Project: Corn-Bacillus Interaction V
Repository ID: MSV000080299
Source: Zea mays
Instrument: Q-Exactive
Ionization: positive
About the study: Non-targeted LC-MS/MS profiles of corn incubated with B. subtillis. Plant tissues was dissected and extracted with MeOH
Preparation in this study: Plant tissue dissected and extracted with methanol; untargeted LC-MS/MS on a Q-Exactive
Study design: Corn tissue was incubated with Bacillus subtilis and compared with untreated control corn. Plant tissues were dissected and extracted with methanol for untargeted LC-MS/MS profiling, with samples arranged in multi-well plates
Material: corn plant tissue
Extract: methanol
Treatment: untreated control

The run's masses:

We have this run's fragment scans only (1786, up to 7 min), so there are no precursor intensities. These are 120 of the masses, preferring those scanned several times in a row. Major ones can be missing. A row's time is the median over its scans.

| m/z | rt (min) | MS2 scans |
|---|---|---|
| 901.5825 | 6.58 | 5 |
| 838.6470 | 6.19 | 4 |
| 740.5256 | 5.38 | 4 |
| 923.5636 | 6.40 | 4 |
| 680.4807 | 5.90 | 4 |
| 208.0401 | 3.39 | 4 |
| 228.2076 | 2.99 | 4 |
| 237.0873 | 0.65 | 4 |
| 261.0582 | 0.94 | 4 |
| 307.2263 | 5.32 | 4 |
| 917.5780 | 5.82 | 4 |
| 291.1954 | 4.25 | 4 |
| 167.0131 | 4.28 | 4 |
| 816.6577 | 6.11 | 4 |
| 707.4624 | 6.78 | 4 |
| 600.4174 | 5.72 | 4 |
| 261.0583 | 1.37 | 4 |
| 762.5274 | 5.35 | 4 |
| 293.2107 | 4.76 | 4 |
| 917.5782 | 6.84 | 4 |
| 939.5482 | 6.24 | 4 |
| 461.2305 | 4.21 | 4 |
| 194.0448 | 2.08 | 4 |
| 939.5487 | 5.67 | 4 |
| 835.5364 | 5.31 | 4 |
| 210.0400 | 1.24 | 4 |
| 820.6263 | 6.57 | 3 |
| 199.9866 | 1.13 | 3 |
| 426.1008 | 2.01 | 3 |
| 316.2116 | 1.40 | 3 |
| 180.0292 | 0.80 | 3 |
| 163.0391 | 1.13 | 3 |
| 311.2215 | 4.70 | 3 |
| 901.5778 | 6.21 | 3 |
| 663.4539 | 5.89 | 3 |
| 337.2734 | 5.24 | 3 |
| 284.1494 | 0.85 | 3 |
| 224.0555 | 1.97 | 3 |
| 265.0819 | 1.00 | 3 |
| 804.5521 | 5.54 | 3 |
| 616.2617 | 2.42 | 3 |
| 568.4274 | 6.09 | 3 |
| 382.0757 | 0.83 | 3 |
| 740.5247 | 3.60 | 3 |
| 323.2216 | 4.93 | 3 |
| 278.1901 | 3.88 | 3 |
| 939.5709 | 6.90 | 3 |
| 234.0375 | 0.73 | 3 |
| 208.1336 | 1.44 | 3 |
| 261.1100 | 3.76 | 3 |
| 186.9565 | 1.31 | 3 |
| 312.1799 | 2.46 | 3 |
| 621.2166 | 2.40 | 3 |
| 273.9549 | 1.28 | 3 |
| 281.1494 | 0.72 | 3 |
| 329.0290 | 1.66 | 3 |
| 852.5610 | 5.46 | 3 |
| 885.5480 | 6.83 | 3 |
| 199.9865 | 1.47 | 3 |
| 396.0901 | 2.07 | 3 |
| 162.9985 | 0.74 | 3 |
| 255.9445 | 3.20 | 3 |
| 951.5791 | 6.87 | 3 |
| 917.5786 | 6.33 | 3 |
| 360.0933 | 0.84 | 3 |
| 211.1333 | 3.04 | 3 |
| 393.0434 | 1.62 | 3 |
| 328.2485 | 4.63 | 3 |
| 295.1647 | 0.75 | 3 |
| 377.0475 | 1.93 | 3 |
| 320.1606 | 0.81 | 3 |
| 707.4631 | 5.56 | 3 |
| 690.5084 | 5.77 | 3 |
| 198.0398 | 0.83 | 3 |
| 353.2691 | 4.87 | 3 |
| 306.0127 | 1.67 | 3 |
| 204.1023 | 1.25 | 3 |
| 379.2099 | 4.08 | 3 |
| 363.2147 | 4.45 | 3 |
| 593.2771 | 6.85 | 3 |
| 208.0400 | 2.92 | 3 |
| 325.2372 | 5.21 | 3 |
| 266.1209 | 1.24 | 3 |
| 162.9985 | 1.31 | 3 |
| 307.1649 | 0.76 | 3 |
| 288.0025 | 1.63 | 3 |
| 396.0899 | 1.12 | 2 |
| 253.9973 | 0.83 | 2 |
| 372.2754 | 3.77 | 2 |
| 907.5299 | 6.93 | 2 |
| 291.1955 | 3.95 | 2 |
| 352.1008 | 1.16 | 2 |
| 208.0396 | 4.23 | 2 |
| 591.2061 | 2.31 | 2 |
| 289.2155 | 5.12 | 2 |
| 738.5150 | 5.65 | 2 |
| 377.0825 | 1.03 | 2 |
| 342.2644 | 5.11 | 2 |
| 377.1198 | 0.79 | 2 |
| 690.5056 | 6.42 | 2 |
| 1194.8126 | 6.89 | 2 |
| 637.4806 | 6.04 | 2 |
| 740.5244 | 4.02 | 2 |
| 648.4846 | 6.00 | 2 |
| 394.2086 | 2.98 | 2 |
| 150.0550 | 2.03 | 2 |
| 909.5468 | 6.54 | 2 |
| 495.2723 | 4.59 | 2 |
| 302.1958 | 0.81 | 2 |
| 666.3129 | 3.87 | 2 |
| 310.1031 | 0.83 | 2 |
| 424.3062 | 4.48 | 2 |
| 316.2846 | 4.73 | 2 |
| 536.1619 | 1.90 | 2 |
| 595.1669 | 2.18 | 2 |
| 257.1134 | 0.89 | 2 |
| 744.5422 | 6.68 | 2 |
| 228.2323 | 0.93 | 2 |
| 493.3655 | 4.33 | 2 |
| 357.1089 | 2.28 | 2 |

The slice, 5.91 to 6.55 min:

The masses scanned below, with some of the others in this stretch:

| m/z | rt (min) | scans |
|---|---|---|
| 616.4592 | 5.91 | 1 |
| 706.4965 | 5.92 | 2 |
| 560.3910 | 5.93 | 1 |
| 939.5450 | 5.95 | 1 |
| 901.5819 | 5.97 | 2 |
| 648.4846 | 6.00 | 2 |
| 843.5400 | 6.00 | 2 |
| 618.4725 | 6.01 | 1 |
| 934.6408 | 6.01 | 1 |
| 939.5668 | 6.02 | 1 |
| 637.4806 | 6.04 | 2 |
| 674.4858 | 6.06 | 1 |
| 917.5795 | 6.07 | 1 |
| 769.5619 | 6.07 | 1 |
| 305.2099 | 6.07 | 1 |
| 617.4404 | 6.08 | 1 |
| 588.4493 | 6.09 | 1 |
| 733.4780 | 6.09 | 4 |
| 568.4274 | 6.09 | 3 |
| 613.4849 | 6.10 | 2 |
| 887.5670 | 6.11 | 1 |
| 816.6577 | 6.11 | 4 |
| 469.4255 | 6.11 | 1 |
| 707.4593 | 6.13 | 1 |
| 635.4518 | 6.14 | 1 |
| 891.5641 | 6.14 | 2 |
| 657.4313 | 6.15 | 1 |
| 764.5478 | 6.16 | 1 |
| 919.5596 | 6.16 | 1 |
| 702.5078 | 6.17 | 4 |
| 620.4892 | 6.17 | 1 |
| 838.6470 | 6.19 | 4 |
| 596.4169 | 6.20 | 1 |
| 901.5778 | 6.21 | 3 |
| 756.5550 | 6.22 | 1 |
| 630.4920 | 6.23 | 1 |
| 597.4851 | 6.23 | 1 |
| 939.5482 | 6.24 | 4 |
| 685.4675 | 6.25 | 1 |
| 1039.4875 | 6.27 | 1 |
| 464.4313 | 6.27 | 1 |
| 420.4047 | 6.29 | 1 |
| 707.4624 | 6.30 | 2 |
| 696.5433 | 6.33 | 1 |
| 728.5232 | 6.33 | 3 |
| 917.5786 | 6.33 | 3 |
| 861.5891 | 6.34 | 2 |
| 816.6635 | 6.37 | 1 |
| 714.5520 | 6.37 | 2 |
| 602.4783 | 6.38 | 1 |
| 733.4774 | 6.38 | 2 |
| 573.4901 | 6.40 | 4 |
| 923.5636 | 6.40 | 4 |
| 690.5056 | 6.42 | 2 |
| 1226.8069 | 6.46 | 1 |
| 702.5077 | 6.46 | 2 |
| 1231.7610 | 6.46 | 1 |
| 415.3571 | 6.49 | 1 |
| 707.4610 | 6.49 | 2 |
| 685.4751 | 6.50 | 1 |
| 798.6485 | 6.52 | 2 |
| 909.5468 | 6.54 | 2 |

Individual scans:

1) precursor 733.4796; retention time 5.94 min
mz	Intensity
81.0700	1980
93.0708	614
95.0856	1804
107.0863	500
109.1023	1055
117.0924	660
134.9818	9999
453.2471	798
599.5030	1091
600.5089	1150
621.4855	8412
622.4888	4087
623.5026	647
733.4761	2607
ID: [M+Na]+ of C40H71O8P; a weak lead is CCCCCC=CCC=CCCCCCCCC(=O)OCC(COP(=O)(O)OC)OC(=O)CCCCCCCC=CCC=CCCCCC or something close to it. A better scan would help confirm this.

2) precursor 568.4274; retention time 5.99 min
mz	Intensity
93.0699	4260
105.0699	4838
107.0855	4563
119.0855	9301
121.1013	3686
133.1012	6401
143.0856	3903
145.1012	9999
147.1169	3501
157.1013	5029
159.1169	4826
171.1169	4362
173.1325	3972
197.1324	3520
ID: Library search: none. Tentative formulas, best first: C36H59NO2P+, score 0.09. Low-mass fragments fit 157.1013 C12H13+, 145.1012 C11H13+, 133.1012 C10H13+, 119.0855 C9H11+, 105.0699 C8H9+.

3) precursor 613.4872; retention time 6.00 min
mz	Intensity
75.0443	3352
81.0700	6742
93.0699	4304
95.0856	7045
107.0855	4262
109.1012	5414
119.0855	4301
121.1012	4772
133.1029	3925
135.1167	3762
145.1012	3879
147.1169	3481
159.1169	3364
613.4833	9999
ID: Tentative composition C39H65O5+.

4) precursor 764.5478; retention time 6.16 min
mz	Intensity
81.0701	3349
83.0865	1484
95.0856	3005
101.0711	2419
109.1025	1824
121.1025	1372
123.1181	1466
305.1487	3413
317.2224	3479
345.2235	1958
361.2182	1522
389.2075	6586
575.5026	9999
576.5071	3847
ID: Tentative composition C40H79NO10P+. A better scan would help confirm this.

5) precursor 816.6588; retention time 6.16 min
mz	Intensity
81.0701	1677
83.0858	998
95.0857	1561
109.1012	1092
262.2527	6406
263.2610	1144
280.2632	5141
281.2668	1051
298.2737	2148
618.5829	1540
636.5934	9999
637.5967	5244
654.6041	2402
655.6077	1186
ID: Ion C46H90NO10+, likely [M+H]+ of C46H89NO10; structure open.

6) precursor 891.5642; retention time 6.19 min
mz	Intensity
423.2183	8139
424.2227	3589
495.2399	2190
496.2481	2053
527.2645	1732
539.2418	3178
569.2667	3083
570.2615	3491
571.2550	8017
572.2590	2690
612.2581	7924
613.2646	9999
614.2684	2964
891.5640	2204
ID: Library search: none. Formula: undetermined.

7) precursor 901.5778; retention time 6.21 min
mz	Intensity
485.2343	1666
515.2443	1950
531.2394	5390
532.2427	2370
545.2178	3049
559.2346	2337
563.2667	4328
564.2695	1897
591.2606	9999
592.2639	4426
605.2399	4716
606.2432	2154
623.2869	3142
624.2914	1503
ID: Tentative composition C56H77N4O6+. A better scan would help confirm this.
Possible structures for C56H76N4O6 [M+H]+ (probability):
C=CC1=C(C)C2=NC1=CC1=NC(=CC3=C(C)C4=C(O)C(OC)(C(=O)OC)C(=C5NC(=C2)C(C)C5CCC(=O)OCC=C(C)CCCC(C)CCCC(C)CCCC(C)C)C4=N3)C(CC)=C1C (0.12)
other (0.88)

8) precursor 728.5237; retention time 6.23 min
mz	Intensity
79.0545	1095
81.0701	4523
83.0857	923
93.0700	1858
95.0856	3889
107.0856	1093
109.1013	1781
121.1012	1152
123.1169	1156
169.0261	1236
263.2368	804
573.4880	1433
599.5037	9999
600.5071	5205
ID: Fragments: 599.5037 C39H67O4+, 95.0856 C7H11+, 93.0700 C7H9+, 81.0701 C6H9+. Likely CCCCCC=CCC=CCCCCCCCC(=O)OCC(COP(=O)(O)OC)OC(=O)CCCCCCCC=CCC=CCCCCC or a close isomer (C40H71O8P, [M+NH4]+).

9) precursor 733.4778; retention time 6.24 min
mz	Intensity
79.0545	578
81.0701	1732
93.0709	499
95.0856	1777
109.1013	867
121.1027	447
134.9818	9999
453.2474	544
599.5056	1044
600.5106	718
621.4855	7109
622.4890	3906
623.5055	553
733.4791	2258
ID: [M+Na]+ of C40H71O8P; a weak lead is CCCCCC=CCC=CCCCCCCCC(=O)OCC(COP(=O)(O)OC)OC(=O)CCCCCCCC=CCC=CCCCCC or something close to it. A better scan would help confirm this.

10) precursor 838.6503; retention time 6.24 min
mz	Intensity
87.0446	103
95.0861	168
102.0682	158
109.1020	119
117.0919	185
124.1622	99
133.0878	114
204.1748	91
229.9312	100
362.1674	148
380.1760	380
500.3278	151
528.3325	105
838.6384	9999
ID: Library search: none. Formula: undetermined. Low-mass fragments fit 117.0919 C6H13O2+, 109.1020 C8H13+, 95.0861 C7H11+, 87.0446 C4H7O2+.

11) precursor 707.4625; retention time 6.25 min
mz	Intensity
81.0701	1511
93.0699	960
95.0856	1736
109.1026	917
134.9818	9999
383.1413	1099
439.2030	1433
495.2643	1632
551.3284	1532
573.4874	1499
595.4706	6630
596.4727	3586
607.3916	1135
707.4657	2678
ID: Tentative composition C38H69NaO8P+. A better scan would help confirm this.
Possible structures for C38H69O8P [M+Na]+ (probability):
CCC=CCC=CCC=CCCCCCCCC(=O)OC(COC(=O)CCCCCCCCCCCCCCC)COP(=O)(O)OC (0.12)
CCCC=CCC=CCCCCCCCC(=O)OC(COC(=O)CCCCCCCC=CCCCCCCCC)COP(=O)(O)OC (0.04)
CCC=CCC=CCC=CCCCCCCCCCC(=O)OC(COC(=O)CCCCCCCCCCCCC)COP(=O)(O)OC (0.04)
other (0.80)

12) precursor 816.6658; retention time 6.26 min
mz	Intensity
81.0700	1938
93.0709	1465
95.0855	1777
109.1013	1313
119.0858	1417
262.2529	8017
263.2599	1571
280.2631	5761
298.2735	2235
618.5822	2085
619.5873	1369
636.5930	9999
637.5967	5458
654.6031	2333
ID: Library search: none. Formula: undetermined. Low-mass fragments fit 119.0858 C9H11+, 109.1013 C8H13+, 95.0855 C7H11+, 93.0709 C7H9+, 81.0700 C6H9+.

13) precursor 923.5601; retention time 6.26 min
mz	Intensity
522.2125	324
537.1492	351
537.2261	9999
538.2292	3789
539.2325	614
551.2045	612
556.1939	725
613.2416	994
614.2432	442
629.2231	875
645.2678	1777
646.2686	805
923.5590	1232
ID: Tentative composition C56H76N4NaO6+. This ion alone may not settle the call.

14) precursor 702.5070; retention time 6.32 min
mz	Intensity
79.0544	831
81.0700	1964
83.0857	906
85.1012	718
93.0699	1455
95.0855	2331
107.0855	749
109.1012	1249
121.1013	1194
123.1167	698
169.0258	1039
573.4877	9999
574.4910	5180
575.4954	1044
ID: Tentative composition C38H73NO8P+.

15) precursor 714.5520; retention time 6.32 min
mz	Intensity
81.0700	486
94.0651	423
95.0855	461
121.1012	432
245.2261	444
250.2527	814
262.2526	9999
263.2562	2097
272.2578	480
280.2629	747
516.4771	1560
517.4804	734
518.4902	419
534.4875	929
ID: A weak lead: HexCer 34:2;O3, C40H75NO9, [M+H]+.

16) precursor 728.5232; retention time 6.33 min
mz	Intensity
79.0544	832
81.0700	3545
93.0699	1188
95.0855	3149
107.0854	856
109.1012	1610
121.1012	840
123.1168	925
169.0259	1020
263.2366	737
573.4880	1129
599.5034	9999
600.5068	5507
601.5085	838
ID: Assigned ions: 599.5034 C39H67O4+, 573.4880 C37H65O4+, 109.1012 C8H13+, 95.0855 C7H11+, 93.0699 C7H9+, 81.0700 C6H9+. Likely CCCCCC=CCC=CCCCCCCCC(=O)OCC(COP(=O)(O)OC)OC(=O)CCCCCCCC=CCC=CCCCCC or a close isomer (C40H71O8P, [M+NH4]+).

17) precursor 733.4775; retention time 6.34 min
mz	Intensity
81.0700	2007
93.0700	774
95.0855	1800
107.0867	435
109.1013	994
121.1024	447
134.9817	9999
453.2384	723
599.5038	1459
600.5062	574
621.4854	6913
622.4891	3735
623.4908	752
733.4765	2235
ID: Assigned product ions: 134.9817 CH5NaO4P+, 109.1013 C8H13+, 95.0855 C7H11+, 81.0700 C6H9+. [M+Na]+ of C40H71O8P; a weak lead is CCCCCC=CCC=CCCCCCCCC(=O)OCC(COP(=O)(O)OC)OC(=O)CCCCCCCC=CCC=CCCCCC or something close to it.

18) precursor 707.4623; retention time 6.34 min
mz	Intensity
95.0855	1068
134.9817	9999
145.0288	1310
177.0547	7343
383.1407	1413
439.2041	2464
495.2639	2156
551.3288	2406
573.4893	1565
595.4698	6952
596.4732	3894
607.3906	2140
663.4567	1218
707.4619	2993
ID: Tentative composition C38H69NaO8P+. A better scan would help confirm this.
Possible structures for C38H69O8P [M+Na]+ (probability):
CCC=CCC=CCC=CCCCCCCCC(=O)OC(COC(=O)CCCCCCCCCCCCCCC)COP(=O)(O)OC (0.12)
CCCC=CCC=CCCCCCCCC(=O)OC(COC(=O)CCCCCCCC=CCCCCCCCC)COP(=O)(O)OC (0.04)
CCC=CCC=CCC=CCCCCCCCCCC(=O)OC(COC(=O)CCCCCCCCCCCCC)COP(=O)(O)OC (0.04)
other (0.80)

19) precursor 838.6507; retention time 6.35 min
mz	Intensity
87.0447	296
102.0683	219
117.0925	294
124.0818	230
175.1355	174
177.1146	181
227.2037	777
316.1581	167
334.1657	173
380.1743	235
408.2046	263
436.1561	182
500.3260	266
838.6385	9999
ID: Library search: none. Formula: undetermined. Low-mass fragments fit 87.0447 C4H7O2+.

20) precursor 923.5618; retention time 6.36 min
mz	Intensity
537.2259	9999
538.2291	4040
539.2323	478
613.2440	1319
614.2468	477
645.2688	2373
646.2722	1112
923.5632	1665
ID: Tentative composition C56H76N4NaO6+. This ion alone may not settle the call.

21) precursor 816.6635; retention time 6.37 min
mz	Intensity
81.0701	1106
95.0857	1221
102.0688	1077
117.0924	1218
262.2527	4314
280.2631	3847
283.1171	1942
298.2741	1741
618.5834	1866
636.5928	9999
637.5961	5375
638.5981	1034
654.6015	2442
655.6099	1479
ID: Ion C46H90NO10+, likely [M+H]+ of C46H89NO10; structure open.

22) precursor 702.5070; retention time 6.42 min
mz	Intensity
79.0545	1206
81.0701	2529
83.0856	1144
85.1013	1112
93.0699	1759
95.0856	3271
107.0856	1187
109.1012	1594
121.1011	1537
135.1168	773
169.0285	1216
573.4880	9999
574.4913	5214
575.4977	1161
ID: Peaks explained: 573.4880 C37H65O4+, 121.1011 C9H13+, 109.1012 C8H13+, 95.0856 C7H11+, 93.0699 C7H9+, 81.0701 C6H9+. Tentative composition C38H73NO8P+.

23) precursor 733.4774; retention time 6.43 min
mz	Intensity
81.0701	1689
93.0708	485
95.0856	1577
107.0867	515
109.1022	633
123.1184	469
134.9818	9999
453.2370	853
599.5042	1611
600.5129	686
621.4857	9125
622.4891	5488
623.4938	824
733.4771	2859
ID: [M+Na]+ of C40H71O8P; a weak lead is CCCCCC=CCC=CCCCCCCCC(=O)OCC(COP(=O)(O)OC)OC(=O)CCCCCCCC=CCC=CCCCCC or something close to it. A better scan would help confirm this.

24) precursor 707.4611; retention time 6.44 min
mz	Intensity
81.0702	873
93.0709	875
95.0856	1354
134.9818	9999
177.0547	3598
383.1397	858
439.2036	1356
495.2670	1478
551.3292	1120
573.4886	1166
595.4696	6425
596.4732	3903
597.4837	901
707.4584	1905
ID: Tentative composition C38H69NaO8P+. A better scan would help confirm this.
Possible structures for C38H69O8P [M+Na]+ (probability):
CCC=CCC=CCC=CCCCCCCCC(=O)OC(COC(=O)CCCCCCCCCCCCCCC)COP(=O)(O)OC (0.12)
CCCC=CCC=CCCCCCCCC(=O)OC(COC(=O)CCCCCCCC=CCCCCCCCC)COP(=O)(O)OC (0.04)
CCC=CCC=CCC=CCCCCCCCCCC(=O)OC(COC(=O)CCCCCCCCCCCCC)COP(=O)(O)OC (0.04)
other (0.80)

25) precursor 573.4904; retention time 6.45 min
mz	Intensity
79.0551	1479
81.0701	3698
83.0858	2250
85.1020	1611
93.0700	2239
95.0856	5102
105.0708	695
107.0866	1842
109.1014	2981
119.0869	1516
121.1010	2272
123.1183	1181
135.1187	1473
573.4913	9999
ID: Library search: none. Formula: undetermined. Low-mass fragments fit 121.1010 C9H13+, 109.1014 C8H13+, 95.0856 C7H11+, 83.0858 C6H11+, 81.0701 C6H9+.

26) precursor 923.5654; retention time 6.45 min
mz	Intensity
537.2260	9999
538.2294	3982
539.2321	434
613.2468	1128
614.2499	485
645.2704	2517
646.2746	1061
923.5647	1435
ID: Tentative composition C56H76N4NaO6+. This ion alone may not settle the call.

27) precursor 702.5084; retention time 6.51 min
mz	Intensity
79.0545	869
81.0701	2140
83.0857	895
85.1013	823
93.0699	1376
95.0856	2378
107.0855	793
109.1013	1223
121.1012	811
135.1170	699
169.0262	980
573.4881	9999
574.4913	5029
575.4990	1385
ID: Assigned product ions: 573.4881 C37H65O4+, 95.0856 C7H11+, 81.0701 C6H9+. Tentative composition C38H73NO8P+.

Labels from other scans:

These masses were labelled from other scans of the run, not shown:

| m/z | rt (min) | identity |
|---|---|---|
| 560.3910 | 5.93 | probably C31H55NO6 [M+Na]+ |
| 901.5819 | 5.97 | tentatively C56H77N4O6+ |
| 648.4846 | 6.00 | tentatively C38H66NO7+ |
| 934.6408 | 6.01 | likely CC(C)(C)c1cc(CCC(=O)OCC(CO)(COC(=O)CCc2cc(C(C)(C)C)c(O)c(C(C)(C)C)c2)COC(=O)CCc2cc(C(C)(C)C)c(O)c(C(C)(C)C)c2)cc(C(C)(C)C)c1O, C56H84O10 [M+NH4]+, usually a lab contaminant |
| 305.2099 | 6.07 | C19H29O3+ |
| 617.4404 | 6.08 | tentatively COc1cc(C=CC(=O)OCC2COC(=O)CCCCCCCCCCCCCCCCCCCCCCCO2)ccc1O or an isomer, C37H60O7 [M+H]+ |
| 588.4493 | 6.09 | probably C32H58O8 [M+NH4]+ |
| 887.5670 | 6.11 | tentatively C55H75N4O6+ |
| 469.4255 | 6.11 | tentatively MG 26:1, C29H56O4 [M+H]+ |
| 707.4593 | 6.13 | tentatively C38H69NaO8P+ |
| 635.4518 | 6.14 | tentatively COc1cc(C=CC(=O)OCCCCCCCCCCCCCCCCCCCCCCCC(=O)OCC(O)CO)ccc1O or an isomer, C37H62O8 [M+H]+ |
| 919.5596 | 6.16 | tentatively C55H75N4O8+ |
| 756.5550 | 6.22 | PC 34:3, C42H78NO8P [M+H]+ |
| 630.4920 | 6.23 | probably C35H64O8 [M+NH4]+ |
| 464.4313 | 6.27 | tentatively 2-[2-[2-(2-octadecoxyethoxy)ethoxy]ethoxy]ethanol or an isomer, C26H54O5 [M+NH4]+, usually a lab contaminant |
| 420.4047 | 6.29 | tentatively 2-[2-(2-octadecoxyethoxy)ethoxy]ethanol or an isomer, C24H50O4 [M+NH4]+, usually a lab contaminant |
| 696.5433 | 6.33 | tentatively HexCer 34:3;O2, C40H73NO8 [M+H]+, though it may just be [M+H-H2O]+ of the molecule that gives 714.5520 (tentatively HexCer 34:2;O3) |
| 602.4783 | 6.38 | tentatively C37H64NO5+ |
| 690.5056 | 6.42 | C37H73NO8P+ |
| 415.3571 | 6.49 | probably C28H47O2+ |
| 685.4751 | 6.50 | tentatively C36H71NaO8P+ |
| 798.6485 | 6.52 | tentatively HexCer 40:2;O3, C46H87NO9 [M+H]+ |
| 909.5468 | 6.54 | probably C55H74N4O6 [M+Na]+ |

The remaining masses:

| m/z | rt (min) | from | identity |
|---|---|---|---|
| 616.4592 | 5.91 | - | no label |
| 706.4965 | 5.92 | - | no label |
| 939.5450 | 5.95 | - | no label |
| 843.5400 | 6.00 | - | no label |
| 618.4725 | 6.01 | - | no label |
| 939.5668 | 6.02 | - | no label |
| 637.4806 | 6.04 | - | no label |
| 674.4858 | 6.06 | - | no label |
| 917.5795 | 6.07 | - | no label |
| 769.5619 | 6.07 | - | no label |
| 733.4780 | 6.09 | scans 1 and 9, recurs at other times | tentatively CCCCCC=CCC=CCCCCCCCC(=O)OCC(COP(=O)(O)OC)OC(=O)CCCCCCCC=CCC=CCCCCC or an isomer, C40H71O8P [M+Na]+ (perhaps background, or a peak's tail) |
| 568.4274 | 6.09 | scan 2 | no label |
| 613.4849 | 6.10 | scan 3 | tentatively C39H65O5+ |
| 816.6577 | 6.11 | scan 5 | probably C46H89NO10 [M+H]+ |
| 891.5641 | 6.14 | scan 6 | no label |
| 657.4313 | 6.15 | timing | probably [M+Na]+ of the molecule that gives 635.4518 (C37H62O8) |
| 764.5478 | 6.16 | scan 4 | tentatively C40H79NO10P+ |
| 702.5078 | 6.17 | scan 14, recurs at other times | tentatively C38H73NO8P+ (perhaps background, or a peak's tail) |
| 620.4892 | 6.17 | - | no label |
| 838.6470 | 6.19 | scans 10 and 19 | no label |
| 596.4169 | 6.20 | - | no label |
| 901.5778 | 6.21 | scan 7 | tentatively C56H77N4O6+ |
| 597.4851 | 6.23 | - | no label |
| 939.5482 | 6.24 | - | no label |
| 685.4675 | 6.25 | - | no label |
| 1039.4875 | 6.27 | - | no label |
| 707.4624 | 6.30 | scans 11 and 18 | tentatively C38H69NaO8P+ |
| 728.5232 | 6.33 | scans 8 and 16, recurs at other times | likely CCCCCC=CCC=CCCCCCCCC(=O)OCC(COP(=O)(O)OC)OC(=O)CCCCCCCC=CCC=CCCCCC or an isomer, C40H71O8P [M+NH4]+ (perhaps background, or a peak's tail) |
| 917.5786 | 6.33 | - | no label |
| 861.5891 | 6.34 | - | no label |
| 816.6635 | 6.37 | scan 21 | probably C46H89NO10 [M+H]+ |
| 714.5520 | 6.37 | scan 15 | tentatively HexCer 34:2;O3, C40H75NO9 [M+H]+ |
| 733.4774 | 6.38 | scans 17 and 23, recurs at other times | tentatively CCCCCC=CCC=CCCCCCCCC(=O)OCC(COP(=O)(O)OC)OC(=O)CCCCCCCC=CCC=CCCCCC or an isomer, C40H71O8P [M+Na]+ (perhaps background, or a peak's tail) |
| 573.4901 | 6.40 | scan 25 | no label |
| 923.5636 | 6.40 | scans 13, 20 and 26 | tentatively C56H76N4NaO6+ |
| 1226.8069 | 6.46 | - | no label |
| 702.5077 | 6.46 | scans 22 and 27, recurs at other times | tentatively C38H73NO8P+ (perhaps background, or a peak's tail) |
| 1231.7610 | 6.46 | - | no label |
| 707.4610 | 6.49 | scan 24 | tentatively C38H69NaO8P+ |

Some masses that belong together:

- At 6.14 min, 2 masses probably come from one molecule, tentatively COc1cc(C=CC(=O)OCCCCCCCCCCCCCCCCCCCCCCCC(=O)OCC(O)CO)ccc1O or an isomer (C37H62O8): 635.4518 [M+H]+ and 657.4313 [M+Na]+.